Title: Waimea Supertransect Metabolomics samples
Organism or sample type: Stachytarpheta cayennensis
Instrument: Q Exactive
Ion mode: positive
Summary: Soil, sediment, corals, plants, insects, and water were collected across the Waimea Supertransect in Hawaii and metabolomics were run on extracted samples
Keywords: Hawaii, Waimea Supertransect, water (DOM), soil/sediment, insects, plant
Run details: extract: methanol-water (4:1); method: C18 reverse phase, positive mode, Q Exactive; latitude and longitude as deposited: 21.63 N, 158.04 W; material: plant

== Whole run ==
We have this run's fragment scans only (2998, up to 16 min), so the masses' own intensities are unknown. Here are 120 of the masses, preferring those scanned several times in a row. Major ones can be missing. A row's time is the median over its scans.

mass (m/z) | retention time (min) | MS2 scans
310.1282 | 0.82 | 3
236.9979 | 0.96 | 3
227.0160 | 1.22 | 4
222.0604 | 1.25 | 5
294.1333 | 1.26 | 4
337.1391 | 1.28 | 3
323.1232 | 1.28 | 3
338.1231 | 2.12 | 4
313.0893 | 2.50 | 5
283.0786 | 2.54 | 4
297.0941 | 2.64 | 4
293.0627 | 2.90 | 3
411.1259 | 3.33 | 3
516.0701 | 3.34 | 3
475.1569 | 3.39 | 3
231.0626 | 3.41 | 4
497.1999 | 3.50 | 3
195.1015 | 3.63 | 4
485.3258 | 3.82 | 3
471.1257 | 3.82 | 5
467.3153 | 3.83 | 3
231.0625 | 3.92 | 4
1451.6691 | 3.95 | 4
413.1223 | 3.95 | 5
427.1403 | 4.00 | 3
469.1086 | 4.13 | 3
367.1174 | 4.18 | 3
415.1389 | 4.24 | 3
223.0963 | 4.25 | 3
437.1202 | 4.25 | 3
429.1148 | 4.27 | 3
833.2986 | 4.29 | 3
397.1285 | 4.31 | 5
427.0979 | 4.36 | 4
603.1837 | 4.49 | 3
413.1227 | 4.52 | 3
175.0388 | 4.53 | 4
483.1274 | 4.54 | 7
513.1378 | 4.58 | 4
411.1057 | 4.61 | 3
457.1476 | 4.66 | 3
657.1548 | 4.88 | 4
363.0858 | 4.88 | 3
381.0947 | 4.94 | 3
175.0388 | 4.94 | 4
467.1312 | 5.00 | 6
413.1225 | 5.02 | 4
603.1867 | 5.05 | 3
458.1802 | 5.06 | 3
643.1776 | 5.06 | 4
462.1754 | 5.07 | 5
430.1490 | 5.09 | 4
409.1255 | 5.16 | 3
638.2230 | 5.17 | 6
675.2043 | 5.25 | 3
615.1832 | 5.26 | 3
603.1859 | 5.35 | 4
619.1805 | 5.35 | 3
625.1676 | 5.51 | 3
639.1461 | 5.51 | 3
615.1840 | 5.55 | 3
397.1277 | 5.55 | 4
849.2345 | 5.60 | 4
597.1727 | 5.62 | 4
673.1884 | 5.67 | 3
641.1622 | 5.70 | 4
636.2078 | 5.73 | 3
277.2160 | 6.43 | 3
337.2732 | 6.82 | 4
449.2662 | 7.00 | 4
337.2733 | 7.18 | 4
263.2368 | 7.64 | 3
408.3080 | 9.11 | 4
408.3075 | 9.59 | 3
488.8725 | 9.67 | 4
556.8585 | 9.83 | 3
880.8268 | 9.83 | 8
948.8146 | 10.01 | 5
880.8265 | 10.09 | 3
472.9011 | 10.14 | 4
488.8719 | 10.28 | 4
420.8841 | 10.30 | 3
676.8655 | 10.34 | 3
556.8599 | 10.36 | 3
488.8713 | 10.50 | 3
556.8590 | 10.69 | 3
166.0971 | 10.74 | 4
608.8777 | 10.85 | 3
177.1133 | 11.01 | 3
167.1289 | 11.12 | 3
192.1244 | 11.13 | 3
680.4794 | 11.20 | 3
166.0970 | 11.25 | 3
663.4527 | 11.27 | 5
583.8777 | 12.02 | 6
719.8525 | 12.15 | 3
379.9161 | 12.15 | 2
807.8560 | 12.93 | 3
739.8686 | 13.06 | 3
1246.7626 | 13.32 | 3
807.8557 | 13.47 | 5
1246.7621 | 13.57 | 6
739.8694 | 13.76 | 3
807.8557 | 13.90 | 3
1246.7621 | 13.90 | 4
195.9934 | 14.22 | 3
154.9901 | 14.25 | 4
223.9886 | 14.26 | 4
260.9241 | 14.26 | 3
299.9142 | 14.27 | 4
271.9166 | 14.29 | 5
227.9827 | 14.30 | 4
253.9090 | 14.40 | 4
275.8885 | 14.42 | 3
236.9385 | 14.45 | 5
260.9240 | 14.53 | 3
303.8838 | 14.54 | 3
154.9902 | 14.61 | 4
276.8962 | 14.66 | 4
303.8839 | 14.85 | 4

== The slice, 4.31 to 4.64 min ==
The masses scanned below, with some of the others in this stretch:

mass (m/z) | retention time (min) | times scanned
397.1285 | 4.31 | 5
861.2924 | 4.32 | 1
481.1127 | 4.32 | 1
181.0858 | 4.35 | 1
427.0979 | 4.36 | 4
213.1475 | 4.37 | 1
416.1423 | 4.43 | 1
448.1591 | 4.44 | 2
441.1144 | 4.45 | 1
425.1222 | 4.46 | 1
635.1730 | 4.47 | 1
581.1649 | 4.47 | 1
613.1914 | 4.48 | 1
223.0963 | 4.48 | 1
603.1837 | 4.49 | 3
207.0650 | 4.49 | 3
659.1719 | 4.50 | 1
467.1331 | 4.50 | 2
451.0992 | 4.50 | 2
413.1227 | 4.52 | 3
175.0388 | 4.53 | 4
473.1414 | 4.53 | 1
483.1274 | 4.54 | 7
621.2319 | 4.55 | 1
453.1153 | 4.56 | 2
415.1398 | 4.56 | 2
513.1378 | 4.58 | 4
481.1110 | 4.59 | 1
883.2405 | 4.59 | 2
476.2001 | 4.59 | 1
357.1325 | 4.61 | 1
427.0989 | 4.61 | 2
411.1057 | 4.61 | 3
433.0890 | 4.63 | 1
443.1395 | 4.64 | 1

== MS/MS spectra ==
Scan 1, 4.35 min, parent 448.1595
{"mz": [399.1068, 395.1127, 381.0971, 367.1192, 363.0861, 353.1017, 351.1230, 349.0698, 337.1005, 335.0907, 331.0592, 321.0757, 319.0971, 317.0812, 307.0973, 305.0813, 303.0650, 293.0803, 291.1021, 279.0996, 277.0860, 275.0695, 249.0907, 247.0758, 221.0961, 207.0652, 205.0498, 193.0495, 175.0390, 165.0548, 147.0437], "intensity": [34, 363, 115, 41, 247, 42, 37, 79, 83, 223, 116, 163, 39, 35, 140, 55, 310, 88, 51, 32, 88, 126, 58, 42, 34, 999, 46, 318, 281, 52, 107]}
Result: Tentative composition C22H26NO9+. This ion alone may not settle the call. (p = 0.71).
Assigned peaks: 147.0437 = C9H7O2+ | 165.0548 = C9H9O3+ | 175.0390 = C10H7O3+ | 193.0495 = C10H9O4+ | 205.0498 = C11H9O4+ | 207.0652 = C11H11O4+ | 249.0907 = C17H13O2+ | 291.1021 = C19H15O3+ | 303.0650 = C19H11O4+ | 305.0813 = C19H13O4+ | 307.0973 = C19H15O4+ | 321.0757 = C19H13O5+ | 353.1017 = C20H17O6+ | 363.0861 = C21H15O6+ | 367.1192 = C21H19O6+ | 381.0971 = C21H17O7+ | 395.1127 = C22H19O7+ (2 H2O + NH3 lost)

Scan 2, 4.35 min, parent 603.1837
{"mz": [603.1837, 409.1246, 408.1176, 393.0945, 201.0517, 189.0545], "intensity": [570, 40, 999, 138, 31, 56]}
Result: Likely formula C31H32O11 ([M+Na]+, ion C31H32NaO11+). (p = 0.99).
Assigned peaks: 189.0545 = C11H9O3+ | 393.0945 = C20H18NaO7+ | 408.1176 = C21H21NaO7+• | 603.1837 = precursor
Candidates for C31H32O11 [M+Na]+, with the chance of each: COc1cc(C(=O)C(CO)Oc2c(OC)cc(C3Oc4c(OC)cc(C=CC=O)cc4C3CO)cc2OC)ccc1O (in silico), p=16% | not listed, p=84%

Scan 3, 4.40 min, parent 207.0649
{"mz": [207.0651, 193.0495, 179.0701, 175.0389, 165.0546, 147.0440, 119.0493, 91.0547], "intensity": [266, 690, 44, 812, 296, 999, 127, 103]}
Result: The ion is C11H11O4+. Possibly formed in the source. (p = 1.00).
Assigned peaks: 91.0547 = C7H7+ | 119.0493 = C8H7O+ (C3H4O3 lost) | 147.0440 = C9H7O2+ (C2H4O2 lost) | 165.0546 = C9H9O3+ (C2H2O lost) | 175.0389 = C10H7O3+ (CH4O lost) | 179.0701 = C10H11O3+ (CO lost) | 193.0495 = C10H9O4+ (CH2 lost) | 207.0651 = precursor

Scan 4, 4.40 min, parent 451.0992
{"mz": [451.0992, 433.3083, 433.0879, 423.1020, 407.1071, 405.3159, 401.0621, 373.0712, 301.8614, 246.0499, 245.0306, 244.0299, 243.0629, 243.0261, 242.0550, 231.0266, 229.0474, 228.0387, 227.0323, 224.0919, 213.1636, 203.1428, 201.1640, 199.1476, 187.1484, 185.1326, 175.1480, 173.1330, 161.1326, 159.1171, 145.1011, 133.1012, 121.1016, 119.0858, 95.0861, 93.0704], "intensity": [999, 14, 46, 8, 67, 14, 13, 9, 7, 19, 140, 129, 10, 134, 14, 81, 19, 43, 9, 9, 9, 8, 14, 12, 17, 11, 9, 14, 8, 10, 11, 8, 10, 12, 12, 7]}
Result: Tentative composition C22H20NaO9+. Possibly formed in the source. (p = 0.55).
Assigned peaks: 93.0704 = C7H9+ | 95.0861 = C7H11+ | 119.0858 = C9H11+ | 121.1016 = C9H13+ | 133.1012 = C10H13+ | 145.1011 = C11H13+ | 159.1171 = C12H15+ | 185.1326 = C14H17+ | 227.0323 = C11H8NaO4+ | 229.0474 = C11H10NaO4+ | 231.0266 = C10H8NaO5+ | 243.0261 = C11H8NaO5+ | 243.0629 = C12H12NaO4+ | 245.0306 = C9H9O8+ | 246.0499 = C11H11NaO5+• | 373.0712 = C22H13O6+ | 451.0992 = precursor

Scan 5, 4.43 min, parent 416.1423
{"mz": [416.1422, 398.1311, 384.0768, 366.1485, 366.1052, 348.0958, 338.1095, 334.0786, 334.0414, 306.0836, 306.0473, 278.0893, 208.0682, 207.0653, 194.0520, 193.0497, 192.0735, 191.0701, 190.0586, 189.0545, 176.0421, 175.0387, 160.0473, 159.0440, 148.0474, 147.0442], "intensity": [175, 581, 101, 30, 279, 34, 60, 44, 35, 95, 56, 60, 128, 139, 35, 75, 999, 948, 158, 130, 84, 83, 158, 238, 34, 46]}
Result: Tentative composition C22H23O8+. What was isolated is the M+1 isotope of that ion.

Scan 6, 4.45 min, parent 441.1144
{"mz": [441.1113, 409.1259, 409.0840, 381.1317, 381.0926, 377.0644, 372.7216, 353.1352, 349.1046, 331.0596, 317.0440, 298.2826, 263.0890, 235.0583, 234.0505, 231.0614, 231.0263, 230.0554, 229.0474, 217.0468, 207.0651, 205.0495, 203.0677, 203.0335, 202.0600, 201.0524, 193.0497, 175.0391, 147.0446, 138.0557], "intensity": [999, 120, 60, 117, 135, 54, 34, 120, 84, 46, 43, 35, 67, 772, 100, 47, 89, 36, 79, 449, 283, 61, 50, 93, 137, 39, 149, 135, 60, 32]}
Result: Formula candidates: C19H25N2O6S2+ 0.66. If right, neutral C19H24N2O6S2, [M+H]+. Under C19H25N2O6S2+: peaks explained: 377.0644 C17H17N2O4S2+, 353.1352 C17H25N2O2S2+, 349.1046 C17H21N2O2S2+, 231.0614 C8H11N2O6+, 229.0474 C9H13N2OS2+, 207.0651 C11H11O4+, 205.0495 C11H9O4+, 203.0677 C8H15N2S2+, 201.0524 C8H13N2S2+, 193.0497 C10H9O4+, 175.0391 C10H7O3+, 147.0446 C9H7O2+, 138.0557 C7H8NO2+.

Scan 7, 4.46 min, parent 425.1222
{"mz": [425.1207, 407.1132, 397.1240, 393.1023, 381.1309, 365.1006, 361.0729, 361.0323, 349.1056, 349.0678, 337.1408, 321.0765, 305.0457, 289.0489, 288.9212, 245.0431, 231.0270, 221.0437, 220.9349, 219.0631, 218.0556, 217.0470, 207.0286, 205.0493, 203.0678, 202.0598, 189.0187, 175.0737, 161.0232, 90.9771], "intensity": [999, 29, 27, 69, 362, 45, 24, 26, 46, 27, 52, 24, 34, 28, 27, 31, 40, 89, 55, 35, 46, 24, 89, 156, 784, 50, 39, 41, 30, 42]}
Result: Tentative composition C21H22NaO8+. (p = 0.59).
Assigned peaks: 175.0737 = C9H12NaO2+ | 203.0678 = C10H12NaO3+ | 205.0493 = C11H9O4+ | 207.0286 = C10H7O5+ | 219.0631 = C10H12NaO4+ | 231.0270 = C10H8NaO5+ | 337.1408 = C19H22NaO4+ (C2O4 lost) | 349.1056 = C19H18NaO5+ (C2H4O3 lost) | 365.1006 = C19H18NaO6+ (C2H4O2 lost) | 381.1309 = C20H22NaO6+ (CO2 lost) | 425.1207 = precursor

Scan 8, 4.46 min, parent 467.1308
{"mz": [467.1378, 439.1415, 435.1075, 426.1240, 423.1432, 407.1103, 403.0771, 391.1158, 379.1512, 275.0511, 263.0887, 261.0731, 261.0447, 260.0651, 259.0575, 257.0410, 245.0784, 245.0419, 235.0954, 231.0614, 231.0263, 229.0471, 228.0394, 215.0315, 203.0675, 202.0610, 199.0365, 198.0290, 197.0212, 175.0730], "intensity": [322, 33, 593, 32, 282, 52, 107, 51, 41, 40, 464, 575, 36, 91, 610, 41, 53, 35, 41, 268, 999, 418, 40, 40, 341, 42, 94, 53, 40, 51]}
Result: Likely formula C23H24O9 ([M+Na]+, ion C23H24NaO9+). (p = 0.96).
Assigned peaks: 175.0730 = C9H12NaO2+ | 197.0212 = C10H6NaO3+ | 199.0365 = C10H8NaO3+ | 203.0675 = C10H12NaO3+ | 215.0315 = C10H8NaO4+ | 229.0471 = C11H10NaO4+ | 231.0263 = C10H8NaO5+ | 235.0954 = C11H16NaO4+ | 245.0784 = C12H14NaO4+ | 259.0575 = C12H12NaO5+ | 261.0731 = C12H14NaO5+ | 263.0887 = C12H16NaO5+ | 379.1512 = C21H24NaO5+ (C2O4 lost) | 391.1158 = C21H20NaO6+ (C2H4O3 lost) | 407.1103 = C21H20NaO7+ (C2H4O2 lost) | 423.1432 = C22H24NaO7+ (CO2 lost) | 435.1075 = C22H20NaO8+ (CH4O lost) | 467.1378 = precursor

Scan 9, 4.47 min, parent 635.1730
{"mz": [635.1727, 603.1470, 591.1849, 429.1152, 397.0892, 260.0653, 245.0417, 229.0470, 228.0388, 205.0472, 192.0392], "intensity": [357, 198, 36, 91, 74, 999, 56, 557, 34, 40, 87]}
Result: Tentative composition C31H32NaO13+. (p = 0.66).
Assigned peaks: 205.0472 = C9H10NaO4+ | 229.0470 = C11H10NaO4+ | 245.0417 = C11H10NaO5+ | 260.0653 = C12H13NaO5+• | 397.0892 = C19H18NaO8+ | 429.1152 = C20H22NaO9+ | 603.1470 = C30H28NaO12+ (CH4O lost) | 635.1727 = precursor

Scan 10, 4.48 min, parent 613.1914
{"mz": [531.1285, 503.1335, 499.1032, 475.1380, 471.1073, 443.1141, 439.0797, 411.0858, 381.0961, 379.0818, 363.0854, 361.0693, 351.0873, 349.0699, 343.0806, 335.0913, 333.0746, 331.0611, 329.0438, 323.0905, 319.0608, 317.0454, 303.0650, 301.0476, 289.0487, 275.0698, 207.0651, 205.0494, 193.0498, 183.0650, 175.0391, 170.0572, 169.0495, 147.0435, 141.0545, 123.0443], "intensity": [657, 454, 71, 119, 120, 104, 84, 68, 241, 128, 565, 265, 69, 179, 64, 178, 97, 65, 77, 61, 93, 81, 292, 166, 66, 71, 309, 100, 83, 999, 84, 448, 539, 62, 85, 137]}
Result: Likely formula C31H32O13 ([M+H]+, ion C31H33O13+). (p = 0.86).
Assigned peaks: 123.0443 = C7H7O2+ | 141.0545 = C7H9O3+ | 147.0435 = C9H7O2+ | 169.0495 = C8H9O4+ | 170.0572 = C8H10O4+• | 175.0391 = C10H7O3+ | 183.0650 = C9H11O4+ | 193.0498 = C10H9O4+ | 205.0494 = C11H9O4+ | 207.0651 = C11H11O4+ | 303.0650 = C19H11O4+ | 319.0608 = C19H11O5+ | 331.0611 = C20H11O5+ | 335.0913 = C20H15O5+ | 351.0873 = C20H15O6+ | 379.0818 = C21H15O7+ | 499.1032 = C28H19O9+ | 503.1335 = C28H23O9+ | 531.1285 = C29H23O10+

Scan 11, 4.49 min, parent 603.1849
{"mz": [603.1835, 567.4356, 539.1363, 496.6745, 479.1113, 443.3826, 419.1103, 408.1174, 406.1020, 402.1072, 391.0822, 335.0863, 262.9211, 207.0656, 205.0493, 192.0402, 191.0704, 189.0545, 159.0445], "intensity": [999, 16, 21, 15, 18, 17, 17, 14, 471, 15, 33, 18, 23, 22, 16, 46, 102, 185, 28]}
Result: Likely formula C31H32O11 ([M+Na]+, ion C31H32NaO11+). This scan alone may not settle the call. (p = 0.78).
Assigned peaks: 159.0445 = C10H7O2+ | 189.0545 = C11H9O3+ | 191.0704 = C11H11O3+ | 207.0656 = C11H11O4+ | 391.0822 = C22H15O7+ | 406.1020 = C21H19NaO7+• | 603.1835 = precursor
Candidates for C31H32O11 [M+Na]+, with the chance of each: COc1cc(C(=O)C(CO)Oc2c(OC)cc(C3Oc4c(OC)cc(C=CC=O)cc4C3CO)cc2OC)ccc1O (in silico), p=12% | not listed, p=88%

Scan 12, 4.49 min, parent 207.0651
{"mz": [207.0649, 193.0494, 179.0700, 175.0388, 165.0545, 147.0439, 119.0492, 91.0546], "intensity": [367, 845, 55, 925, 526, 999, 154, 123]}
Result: The ion is C11H11O4+. Possibly formed in the source. (p = 1.00).
Assigned peaks: 91.0546 = C7H7+ | 119.0492 = C8H7O+ (C3H4O3 lost) | 147.0439 = C9H7O2+ (C2H4O2 lost) | 165.0545 = C9H9O3+ (C2H2O lost) | 175.0388 = C10H7O3+ (CH4O lost) | 179.0700 = C10H11O3+ (CO lost) | 193.0494 = C10H9O4+ (CH2 lost) | 207.0649 = precursor

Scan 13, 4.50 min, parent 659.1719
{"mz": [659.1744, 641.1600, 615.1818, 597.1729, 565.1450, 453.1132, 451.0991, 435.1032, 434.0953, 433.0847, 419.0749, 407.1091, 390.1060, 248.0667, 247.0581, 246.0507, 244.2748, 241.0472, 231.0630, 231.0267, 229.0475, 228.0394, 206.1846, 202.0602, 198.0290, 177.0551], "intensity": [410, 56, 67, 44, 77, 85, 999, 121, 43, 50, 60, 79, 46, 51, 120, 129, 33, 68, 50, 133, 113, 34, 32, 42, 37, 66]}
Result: Tentative composition C33H32NaO13+. This scan alone may not settle the call.

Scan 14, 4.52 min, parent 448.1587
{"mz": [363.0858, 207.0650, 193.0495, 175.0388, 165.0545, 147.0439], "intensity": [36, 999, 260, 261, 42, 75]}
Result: Likely formula C22H22O9 ([M+NH4]+, ion C22H26NO9+). (p = 0.73).
Assigned peaks: 147.0439 = C9H7O2+ | 165.0545 = C9H9O3+ | 175.0388 = C10H7O3+ | 193.0495 = C10H9O4+ | 207.0650 = C11H11O4+
Candidates for C22H22O9 [M+NH4]+, with the chance of each: COc1cc(C=CC(=O)Oc2c(OC)cc(C=CC(=O)O)cc2OC)cc(OC)c1O, p=21% | not listed, p=79%

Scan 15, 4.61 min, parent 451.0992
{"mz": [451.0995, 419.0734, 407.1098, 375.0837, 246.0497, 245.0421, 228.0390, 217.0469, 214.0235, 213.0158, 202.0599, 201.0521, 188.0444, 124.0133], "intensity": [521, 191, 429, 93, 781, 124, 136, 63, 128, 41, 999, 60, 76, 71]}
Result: Likely formula C22H20O9 ([M+Na]+, ion C22H20NaO9+). (p = 0.73).
Assigned peaks: 201.0521 = C10H10NaO3+ | 202.0599 = C10H11NaO3+• | 213.0158 = C10H6NaO4+ | 214.0235 = C10H7NaO4+• | 217.0469 = C10H10NaO4+ | 228.0390 = C11H9NaO4+• | 245.0421 = C11H10NaO5+ | 246.0497 = C11H11NaO5+• | 375.0837 = C20H16NaO6+ (C2H4O3 lost) | 407.1098 = C21H20NaO7+ (CO2 lost) | 419.0734 = C21H16NaO8+ (CH4O lost) | 451.0995 = precursor

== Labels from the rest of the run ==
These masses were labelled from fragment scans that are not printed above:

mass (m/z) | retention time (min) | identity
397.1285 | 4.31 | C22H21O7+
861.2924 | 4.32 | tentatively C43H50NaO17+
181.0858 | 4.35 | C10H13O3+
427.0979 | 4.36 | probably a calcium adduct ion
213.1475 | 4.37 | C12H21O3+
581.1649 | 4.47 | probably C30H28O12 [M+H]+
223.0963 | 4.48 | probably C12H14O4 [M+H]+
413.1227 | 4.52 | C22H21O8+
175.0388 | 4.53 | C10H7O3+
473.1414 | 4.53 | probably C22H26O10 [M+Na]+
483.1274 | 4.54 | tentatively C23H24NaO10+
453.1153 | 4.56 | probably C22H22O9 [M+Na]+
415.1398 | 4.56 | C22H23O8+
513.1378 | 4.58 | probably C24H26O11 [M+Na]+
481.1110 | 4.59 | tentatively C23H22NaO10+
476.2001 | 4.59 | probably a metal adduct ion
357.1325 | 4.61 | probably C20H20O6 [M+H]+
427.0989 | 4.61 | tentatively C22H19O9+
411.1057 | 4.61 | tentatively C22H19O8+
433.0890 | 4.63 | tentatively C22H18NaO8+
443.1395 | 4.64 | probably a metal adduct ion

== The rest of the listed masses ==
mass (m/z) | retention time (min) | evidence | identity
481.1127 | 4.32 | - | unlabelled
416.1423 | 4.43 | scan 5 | perhaps an isotope peak of C22H23O8+
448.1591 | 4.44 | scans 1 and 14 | probably C22H22O9 [M+NH4]+
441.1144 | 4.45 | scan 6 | unlabelled
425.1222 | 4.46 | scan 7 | tentatively C21H22NaO8+
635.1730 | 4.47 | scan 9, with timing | probably [M+Na]+ of the molecule that gives 613.1914 (C31H32O13)
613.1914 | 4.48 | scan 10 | probably C31H32O13 [M+H]+
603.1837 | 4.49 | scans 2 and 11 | probably C31H32O11 [M+Na]+
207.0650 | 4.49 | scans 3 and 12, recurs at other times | C11H11O4+ (perhaps background, or a peak's tail)
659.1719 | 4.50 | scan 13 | tentatively C33H32NaO13+
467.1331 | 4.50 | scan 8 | probably C23H24O9 [M+Na]+
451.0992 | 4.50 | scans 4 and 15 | probably C22H20O9 [M+Na]+
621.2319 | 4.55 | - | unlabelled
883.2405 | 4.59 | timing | probably [2M+Na]+ of the molecule that gives 453.1153 (C22H22O9)

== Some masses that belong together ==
- At 4.48 min, 2 masses probably come from one molecule, C31H32O13: 613.1914 [M+H]+ and 635.1730 [M+Na]+.
- At 4.56 min, 2 masses probably come from one molecule, C22H22O9: 453.1153 [M+Na]+ and 883.2405 [2M+Na]+.